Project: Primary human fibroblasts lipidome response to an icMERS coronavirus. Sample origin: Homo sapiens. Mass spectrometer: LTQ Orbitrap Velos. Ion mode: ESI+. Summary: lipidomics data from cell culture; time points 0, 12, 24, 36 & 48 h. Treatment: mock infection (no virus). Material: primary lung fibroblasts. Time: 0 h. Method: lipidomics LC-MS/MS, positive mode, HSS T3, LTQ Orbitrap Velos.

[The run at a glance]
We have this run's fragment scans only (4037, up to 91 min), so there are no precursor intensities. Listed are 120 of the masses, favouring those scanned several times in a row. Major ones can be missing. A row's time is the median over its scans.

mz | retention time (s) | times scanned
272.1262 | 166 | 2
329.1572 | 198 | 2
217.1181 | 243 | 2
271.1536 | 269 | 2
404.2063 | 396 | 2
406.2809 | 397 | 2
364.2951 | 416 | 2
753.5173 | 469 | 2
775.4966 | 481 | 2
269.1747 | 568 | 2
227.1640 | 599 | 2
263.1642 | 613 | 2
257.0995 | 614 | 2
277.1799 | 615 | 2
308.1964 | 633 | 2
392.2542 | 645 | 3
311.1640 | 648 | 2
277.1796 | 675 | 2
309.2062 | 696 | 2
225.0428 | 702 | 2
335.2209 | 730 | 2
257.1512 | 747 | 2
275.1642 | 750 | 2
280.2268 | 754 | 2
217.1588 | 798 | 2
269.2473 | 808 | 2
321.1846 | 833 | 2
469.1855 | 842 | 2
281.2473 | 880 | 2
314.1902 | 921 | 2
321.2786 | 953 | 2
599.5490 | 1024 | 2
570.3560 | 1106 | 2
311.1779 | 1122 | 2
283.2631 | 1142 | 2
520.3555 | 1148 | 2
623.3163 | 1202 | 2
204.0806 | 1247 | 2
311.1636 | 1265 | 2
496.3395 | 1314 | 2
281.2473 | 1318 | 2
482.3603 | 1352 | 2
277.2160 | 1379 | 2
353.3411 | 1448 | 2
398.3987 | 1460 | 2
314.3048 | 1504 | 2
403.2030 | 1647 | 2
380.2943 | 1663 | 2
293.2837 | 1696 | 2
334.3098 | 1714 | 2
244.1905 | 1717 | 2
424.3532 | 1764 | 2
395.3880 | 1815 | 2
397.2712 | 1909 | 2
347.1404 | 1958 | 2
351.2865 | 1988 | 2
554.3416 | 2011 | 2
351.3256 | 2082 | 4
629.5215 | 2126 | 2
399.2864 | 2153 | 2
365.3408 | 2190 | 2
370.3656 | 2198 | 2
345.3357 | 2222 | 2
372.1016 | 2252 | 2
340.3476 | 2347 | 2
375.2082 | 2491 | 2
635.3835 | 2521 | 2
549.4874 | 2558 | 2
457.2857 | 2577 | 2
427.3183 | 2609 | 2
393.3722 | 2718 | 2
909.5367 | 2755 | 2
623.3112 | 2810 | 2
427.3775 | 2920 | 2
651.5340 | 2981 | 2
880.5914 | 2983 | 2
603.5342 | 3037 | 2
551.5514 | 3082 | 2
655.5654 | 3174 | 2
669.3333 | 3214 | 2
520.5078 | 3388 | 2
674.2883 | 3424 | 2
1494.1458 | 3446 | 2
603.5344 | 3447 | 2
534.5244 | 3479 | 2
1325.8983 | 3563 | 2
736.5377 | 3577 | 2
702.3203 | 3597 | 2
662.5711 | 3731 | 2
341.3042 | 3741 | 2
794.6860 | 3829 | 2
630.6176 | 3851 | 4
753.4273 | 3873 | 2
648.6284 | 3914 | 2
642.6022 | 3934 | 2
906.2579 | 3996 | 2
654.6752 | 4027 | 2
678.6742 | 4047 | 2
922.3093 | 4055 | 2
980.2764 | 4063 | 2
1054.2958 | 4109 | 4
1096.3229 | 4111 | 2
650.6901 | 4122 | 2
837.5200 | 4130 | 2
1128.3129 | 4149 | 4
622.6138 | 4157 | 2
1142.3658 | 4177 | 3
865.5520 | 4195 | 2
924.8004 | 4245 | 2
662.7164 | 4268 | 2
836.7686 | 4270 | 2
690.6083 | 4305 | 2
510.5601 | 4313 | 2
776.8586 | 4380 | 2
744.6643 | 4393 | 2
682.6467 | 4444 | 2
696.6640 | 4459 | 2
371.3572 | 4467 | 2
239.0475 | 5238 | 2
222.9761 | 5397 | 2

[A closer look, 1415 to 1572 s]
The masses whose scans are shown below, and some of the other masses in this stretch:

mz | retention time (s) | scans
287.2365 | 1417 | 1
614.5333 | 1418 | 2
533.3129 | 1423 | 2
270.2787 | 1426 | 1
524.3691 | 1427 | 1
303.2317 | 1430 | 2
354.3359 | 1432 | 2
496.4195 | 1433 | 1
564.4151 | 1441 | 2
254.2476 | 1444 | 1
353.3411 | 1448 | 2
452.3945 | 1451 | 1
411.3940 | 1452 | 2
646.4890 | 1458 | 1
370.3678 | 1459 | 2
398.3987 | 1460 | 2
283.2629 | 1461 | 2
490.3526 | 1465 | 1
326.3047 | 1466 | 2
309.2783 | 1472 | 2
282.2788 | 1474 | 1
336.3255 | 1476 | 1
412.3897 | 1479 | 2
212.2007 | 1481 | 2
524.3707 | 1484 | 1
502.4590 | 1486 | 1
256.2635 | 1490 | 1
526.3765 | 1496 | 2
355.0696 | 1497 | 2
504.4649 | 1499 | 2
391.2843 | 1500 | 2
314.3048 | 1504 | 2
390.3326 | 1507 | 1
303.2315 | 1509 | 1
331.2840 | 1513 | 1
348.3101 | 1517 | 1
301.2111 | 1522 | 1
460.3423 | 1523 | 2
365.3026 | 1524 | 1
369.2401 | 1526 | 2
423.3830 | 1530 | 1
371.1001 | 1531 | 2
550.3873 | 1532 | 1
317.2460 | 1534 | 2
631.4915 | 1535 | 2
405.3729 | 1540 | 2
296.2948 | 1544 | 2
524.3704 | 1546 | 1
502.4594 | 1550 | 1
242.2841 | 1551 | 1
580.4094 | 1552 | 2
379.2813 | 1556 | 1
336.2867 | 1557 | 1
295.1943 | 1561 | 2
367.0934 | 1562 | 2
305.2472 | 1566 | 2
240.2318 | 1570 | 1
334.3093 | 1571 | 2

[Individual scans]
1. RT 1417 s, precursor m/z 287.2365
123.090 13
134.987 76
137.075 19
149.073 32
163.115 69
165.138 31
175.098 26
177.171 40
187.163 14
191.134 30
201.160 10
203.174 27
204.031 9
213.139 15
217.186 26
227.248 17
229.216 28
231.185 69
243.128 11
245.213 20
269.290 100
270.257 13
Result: Best ion formula, uncertain: C20H31O+. This scan alone may not settle the call. Much of the strong signal is not assigned to this ion.

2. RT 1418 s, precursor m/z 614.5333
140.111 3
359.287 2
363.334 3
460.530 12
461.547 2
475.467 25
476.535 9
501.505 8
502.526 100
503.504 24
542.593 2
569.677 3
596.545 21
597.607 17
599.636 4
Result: Likely inorganic or metal-containing ion.

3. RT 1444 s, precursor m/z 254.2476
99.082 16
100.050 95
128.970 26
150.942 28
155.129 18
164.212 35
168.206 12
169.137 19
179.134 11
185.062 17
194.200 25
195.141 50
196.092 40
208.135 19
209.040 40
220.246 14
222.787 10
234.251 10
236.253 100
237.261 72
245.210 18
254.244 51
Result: Unassigned.

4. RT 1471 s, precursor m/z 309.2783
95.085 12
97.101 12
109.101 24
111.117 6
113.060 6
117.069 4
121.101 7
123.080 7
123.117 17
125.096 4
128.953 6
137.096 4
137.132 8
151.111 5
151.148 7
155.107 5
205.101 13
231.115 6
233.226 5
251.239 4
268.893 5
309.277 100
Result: By mass alone: 155.107 C9H15O2+, 151.148 C11H19+, 137.132 C10H17+, 137.096 C9H13O+, 123.117 C9H15+, 123.080 C8H11O+, 121.101 C9H13+, 113.060 C6H9O2+, 111.117 C8H15+, 109.101 C8H13+, 97.101 C7H13+, 95.085 C7H11+.

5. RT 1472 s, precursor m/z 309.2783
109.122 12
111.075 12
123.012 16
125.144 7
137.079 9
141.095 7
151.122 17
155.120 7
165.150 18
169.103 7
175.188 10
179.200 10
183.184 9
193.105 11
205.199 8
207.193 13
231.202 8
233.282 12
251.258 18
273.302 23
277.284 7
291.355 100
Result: Best ion formula, uncertain: C20H37O2+. Much of the strong signal is not assigned to this ion.

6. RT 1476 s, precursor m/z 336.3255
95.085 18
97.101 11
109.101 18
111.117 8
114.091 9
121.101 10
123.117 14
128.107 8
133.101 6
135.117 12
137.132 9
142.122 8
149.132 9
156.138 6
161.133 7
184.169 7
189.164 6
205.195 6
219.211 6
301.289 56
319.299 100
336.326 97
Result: Composition C22H42NO+; not identified further.
Annotated peaks: 95.085 C7H11+; 97.101 C7H13+; 109.101 C8H13+; 111.117 C8H15+; 114.091 C6H12NO+; 121.101 C9H13+; 123.117 C9H15+; 128.107 C7H14NO+; 133.101 C10H13+; 135.117 C10H15+; 137.132 C10H17+; 142.122 C8H16NO+; 149.132 C11H17+; 156.138 C9H18NO+; 161.133 C12H17+; 184.169 C11H22NO+; 205.195 C15H25+; 219.211 C16H27+; 301.289 C22H37+ loss of H2O + NH3; 319.299 C22H39O+ loss of NH3; 336.326 C22H42NO+ precursor

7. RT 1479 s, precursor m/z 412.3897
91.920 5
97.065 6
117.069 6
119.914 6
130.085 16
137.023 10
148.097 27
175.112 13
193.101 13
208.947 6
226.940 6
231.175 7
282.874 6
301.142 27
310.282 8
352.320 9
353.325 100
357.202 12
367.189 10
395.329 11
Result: By mass alone: 148.097 C6H14NO3+, 117.069 C9H9+, 97.065 C6H9O+.

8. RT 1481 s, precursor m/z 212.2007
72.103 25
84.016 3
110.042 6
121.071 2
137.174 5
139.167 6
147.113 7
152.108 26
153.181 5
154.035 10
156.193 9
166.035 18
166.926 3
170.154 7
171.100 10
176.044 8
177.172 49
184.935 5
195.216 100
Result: Best ion formula, uncertain: C13H26NO+. Much of the strong signal is not assigned to this ion.

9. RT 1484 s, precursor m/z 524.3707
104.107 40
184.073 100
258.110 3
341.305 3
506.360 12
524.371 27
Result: Lipid: LPC 18:0 (C26H54NO7P, [M+H]+). The spectrum gives chain length, not branching or attachment site.
Annotated peaks: 104.107 C5H14NO+; 184.073 C5H15NO4P+; 506.360 C26H53NO6P+ loss of H2O; 524.371 C26H55NO7P+ precursor

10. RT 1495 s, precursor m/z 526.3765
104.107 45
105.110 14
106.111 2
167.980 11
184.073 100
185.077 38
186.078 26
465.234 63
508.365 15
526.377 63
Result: Best ion formula, uncertain: C26H55NO7P+. What was isolated is the M+2 isotope of that ion.

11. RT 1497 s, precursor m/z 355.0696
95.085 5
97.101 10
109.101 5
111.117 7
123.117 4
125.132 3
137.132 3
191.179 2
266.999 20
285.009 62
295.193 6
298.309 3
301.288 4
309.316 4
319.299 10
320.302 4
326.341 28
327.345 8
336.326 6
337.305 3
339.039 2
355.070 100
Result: Likely siloxane background ion.

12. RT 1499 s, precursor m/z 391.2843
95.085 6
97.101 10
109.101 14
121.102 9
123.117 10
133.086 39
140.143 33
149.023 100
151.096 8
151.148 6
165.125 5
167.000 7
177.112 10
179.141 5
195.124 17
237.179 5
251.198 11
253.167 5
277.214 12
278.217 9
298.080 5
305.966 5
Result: Best ion formula, uncertain: C24H39O4+.
Annotated peaks: 95.085 C7H11+; 97.101 C7H13+; 109.101 C8H13+; 121.102 C9H13+; 123.117 C9H15+; 149.023 C8H5O3+; 151.096 C6H15O4+; 151.148 C11H19+

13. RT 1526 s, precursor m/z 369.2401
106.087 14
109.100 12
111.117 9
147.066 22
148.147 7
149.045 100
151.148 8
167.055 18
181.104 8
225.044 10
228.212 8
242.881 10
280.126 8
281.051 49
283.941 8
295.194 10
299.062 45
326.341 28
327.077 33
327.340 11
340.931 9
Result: By mass alone: 151.148 C11H19+, 111.117 C8H15+, 106.087 C4H12NO2+.

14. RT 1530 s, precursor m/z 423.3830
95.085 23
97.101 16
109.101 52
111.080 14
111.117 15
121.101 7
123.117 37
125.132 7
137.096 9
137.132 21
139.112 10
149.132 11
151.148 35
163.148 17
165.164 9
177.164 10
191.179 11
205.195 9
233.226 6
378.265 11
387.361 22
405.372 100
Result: Composition C27H51O3+; not identified further.
Annotated peaks: 95.085 C7H11+; 97.101 C7H13+; 109.101 C8H13+; 111.080 C7H11O+; 111.117 C8H15+; 121.101 C9H13+; 123.117 C9H15+; 125.132 C9H17+; 137.096 C9H13O+; 137.132 C10H17+; 139.112 C9H15O+; 149.132 C11H17+; 151.148 C11H19+; 163.148 C12H19+; 165.164 C12H21+; 177.164 C13H21+; 191.179 C14H23+; 205.195 C15H25+; 233.226 C17H29+; 387.361 C27H47O+ loss of 2 H2O; 405.372 C27H49O2+ loss of H2O

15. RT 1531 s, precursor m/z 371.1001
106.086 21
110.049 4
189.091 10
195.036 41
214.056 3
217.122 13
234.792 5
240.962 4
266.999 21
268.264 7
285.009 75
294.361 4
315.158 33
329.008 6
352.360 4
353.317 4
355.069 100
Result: Likely siloxane background ion.

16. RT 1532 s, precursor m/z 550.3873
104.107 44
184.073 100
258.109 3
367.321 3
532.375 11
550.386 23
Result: Level 3: LPC 20:1 | C28H56NO7P | [M+H]+. The chain is known only by its carbons and double bonds.
Annotated peaks: 104.107 C5H14NO+; 184.073 C5H15NO4P+; 532.375 C28H55NO6P+ loss of H2O; 550.386 C28H57NO7P+ precursor

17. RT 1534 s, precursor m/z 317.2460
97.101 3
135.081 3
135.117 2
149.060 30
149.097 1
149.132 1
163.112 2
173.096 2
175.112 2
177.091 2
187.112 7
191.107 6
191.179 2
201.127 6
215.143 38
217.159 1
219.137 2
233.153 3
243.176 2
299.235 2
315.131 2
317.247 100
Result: Ion C21H33O2+, likely [M+H]+ of C21H32O2; structure open.
Annotated peaks: 97.101 C7H13+; 135.081 C9H11O+; 135.117 C10H15+; 149.060 C9H9O2+; 173.096 C12H13O+; 175.112 C12H15O+; 177.091 C11H13O2+; 187.112 C13H15O+; 191.107 C12H15O2+; 191.179 C14H23+; 201.127 C14H17O+; 215.143 C15H19O+; 219.137 C14H19O2+ loss of C7H14; 233.153 C15H21O2+ loss of C6H12; 317.247 C21H33O2+ precursor

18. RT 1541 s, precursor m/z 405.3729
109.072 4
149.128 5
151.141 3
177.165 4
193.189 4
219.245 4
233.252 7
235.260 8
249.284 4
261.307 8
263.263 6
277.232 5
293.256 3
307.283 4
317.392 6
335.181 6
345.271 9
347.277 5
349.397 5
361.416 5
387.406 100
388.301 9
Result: Best ion formula, uncertain: C27H49O2+. This scan alone may not settle the call. Much of the strong signal is not assigned to this ion.

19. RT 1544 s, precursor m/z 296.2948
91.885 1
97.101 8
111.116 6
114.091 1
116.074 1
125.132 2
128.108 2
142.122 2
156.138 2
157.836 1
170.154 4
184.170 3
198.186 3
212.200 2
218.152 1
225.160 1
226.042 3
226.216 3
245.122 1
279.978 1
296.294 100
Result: Ion C19H38NO+, likely [M+H]+ of C19H37NO; structure open.
Annotated peaks: 97.101 C7H13+; 111.116 C8H15+; 114.091 C6H12NO+; 125.132 C9H17+; 128.108 C7H14NO+; 142.122 C8H16NO+; 156.138 C9H18NO+; 170.154 C10H20NO+; 184.170 C11H22NO+; 198.186 C12H24NO+ loss of C7H14; 212.200 C13H26NO+ loss of C6H12; 226.216 C14H28NO+ loss of C5H10; 296.294 C19H38NO+ precursor

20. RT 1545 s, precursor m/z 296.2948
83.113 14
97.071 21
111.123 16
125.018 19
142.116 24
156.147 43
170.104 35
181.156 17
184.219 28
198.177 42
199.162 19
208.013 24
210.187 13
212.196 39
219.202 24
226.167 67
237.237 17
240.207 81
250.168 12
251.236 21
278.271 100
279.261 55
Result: Composition C19H38NO+; not identified further. This scan alone may not settle the call. Much of the strong signal is not assigned to this ion.

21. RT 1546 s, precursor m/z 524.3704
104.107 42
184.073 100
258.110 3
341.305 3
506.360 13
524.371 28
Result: LPC 18:0, C26H54NO7P, [M+H]+; lysophosphatidylcholine by its class-specific fragments. Branching and the place of the chain on the backbone are not determined.
Annotated peaks: 104.107 C5H14NO+; 184.073 C5H15NO4P+; 506.360 C26H53NO6P+ loss of H2O; 524.371 C26H55NO7P+ precursor

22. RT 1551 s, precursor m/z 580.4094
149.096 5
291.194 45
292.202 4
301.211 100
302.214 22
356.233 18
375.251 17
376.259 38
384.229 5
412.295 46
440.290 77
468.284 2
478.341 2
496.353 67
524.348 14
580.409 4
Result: Best ion formula, uncertain: C35H54N3O4+.
Annotated peaks: 149.096 C10H13O+; 292.202 C16H26N3O2+; 301.211 C15H29N2O4+; 356.233 C21H30N3O2+; 376.259 C21H34N3O3+; 412.295 C25H38N3O2+; 440.290 C26H38N3O3+; 496.353 C30H46N3O3+ loss of C5H8O; 524.348 C31H46N3O4+ loss of C4H8; 580.409 C35H54N3O4+ precursor

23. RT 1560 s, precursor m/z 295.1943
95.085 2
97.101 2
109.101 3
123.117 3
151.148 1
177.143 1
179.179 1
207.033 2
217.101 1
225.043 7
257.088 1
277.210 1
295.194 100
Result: By mass alone: 151.148 C11H19+, 123.117 C9H15+, 109.101 C8H13+, 97.101 C7H13+, 95.085 C7H11+.

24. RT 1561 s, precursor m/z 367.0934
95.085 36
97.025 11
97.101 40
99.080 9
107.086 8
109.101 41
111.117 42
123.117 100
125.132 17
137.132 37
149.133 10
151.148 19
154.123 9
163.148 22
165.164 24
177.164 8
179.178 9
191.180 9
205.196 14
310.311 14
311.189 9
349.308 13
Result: By mass alone: 165.164 C12H21+, 163.148 C12H19+, 154.123 C9H16NO+, 151.148 C11H19+, 137.132 C10H17+, 125.132 C9H17+, 123.117 C9H15+, 111.117 C8H15+, 109.101 C8H13+, 107.086 C8H11+, 97.101 C7H13+, 95.085 C7H11+.

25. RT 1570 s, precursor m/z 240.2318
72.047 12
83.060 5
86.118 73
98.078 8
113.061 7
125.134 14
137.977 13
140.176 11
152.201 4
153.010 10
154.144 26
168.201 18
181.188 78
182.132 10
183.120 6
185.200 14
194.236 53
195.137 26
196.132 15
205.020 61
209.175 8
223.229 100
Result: Best ion formula, uncertain: C15H30NO+. Much of the strong signal is not assigned to this ion.

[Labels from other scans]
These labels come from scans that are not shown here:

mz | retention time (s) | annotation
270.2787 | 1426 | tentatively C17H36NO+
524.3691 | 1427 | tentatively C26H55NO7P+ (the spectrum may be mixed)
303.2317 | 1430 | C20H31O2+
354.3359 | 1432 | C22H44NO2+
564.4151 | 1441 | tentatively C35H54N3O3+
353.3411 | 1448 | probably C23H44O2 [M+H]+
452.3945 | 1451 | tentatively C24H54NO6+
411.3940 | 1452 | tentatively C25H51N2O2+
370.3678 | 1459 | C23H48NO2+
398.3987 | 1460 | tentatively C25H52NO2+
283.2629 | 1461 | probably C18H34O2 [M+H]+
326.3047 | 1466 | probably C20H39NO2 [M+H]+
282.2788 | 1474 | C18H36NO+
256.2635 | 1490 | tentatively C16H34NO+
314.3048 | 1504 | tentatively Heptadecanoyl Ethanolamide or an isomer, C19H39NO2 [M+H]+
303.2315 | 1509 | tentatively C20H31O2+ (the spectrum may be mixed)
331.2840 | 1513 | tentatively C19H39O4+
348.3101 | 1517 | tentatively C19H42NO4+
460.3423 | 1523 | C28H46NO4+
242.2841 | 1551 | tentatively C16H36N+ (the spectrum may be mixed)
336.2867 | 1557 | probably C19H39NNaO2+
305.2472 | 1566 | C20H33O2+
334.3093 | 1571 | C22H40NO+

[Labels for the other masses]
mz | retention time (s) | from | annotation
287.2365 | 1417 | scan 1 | tentatively C20H31O+ (the spectrum may be mixed)
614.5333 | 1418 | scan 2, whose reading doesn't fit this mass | unknown
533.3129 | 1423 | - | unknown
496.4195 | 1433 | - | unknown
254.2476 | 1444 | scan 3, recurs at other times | unknown (perhaps background, or a peak's tail)
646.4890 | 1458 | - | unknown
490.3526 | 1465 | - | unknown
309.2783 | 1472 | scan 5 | tentatively C20H37O2+ (the spectrum may be mixed)
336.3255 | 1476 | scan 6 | C22H42NO+
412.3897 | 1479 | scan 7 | unknown
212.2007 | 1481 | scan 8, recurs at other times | tentatively C13H26NO+ (the spectrum may be mixed) (perhaps background, or a peak's tail)
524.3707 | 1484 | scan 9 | LPC 18:0, C26H54NO7P [M+H]+
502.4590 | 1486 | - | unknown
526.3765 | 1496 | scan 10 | perhaps an isotope peak of C26H55NO7P+
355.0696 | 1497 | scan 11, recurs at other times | probably a siloxane background ion (perhaps background, or a peak's tail)
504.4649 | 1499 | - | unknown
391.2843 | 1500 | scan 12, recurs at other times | tentatively C24H39O4+ (perhaps background, or a peak's tail)
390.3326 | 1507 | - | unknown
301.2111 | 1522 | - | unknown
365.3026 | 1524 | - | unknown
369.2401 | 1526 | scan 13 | unknown
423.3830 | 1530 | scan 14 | C27H51O3+
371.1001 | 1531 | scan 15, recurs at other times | probably a siloxane background ion (perhaps background, or a peak's tail)
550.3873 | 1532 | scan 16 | LPC 20:1, C28H56NO7P [M+H]+
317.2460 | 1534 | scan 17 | probably C21H32O2 [M+H]+
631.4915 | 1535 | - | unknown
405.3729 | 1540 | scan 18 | tentatively C27H49O2+ (the spectrum may be mixed)
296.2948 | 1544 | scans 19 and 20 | probably C19H37NO [M+H]+
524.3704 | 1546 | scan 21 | LPC 18:0, C26H54NO7P [M+H]+
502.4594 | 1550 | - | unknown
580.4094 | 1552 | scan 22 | tentatively C35H54N3O4+
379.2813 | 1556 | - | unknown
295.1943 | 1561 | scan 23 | unknown
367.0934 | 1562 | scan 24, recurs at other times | unknown (perhaps background, or a peak's tail)
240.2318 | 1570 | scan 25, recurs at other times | tentatively C15H30NO+ (the spectrum may be mixed) (perhaps background, or a peak's tail)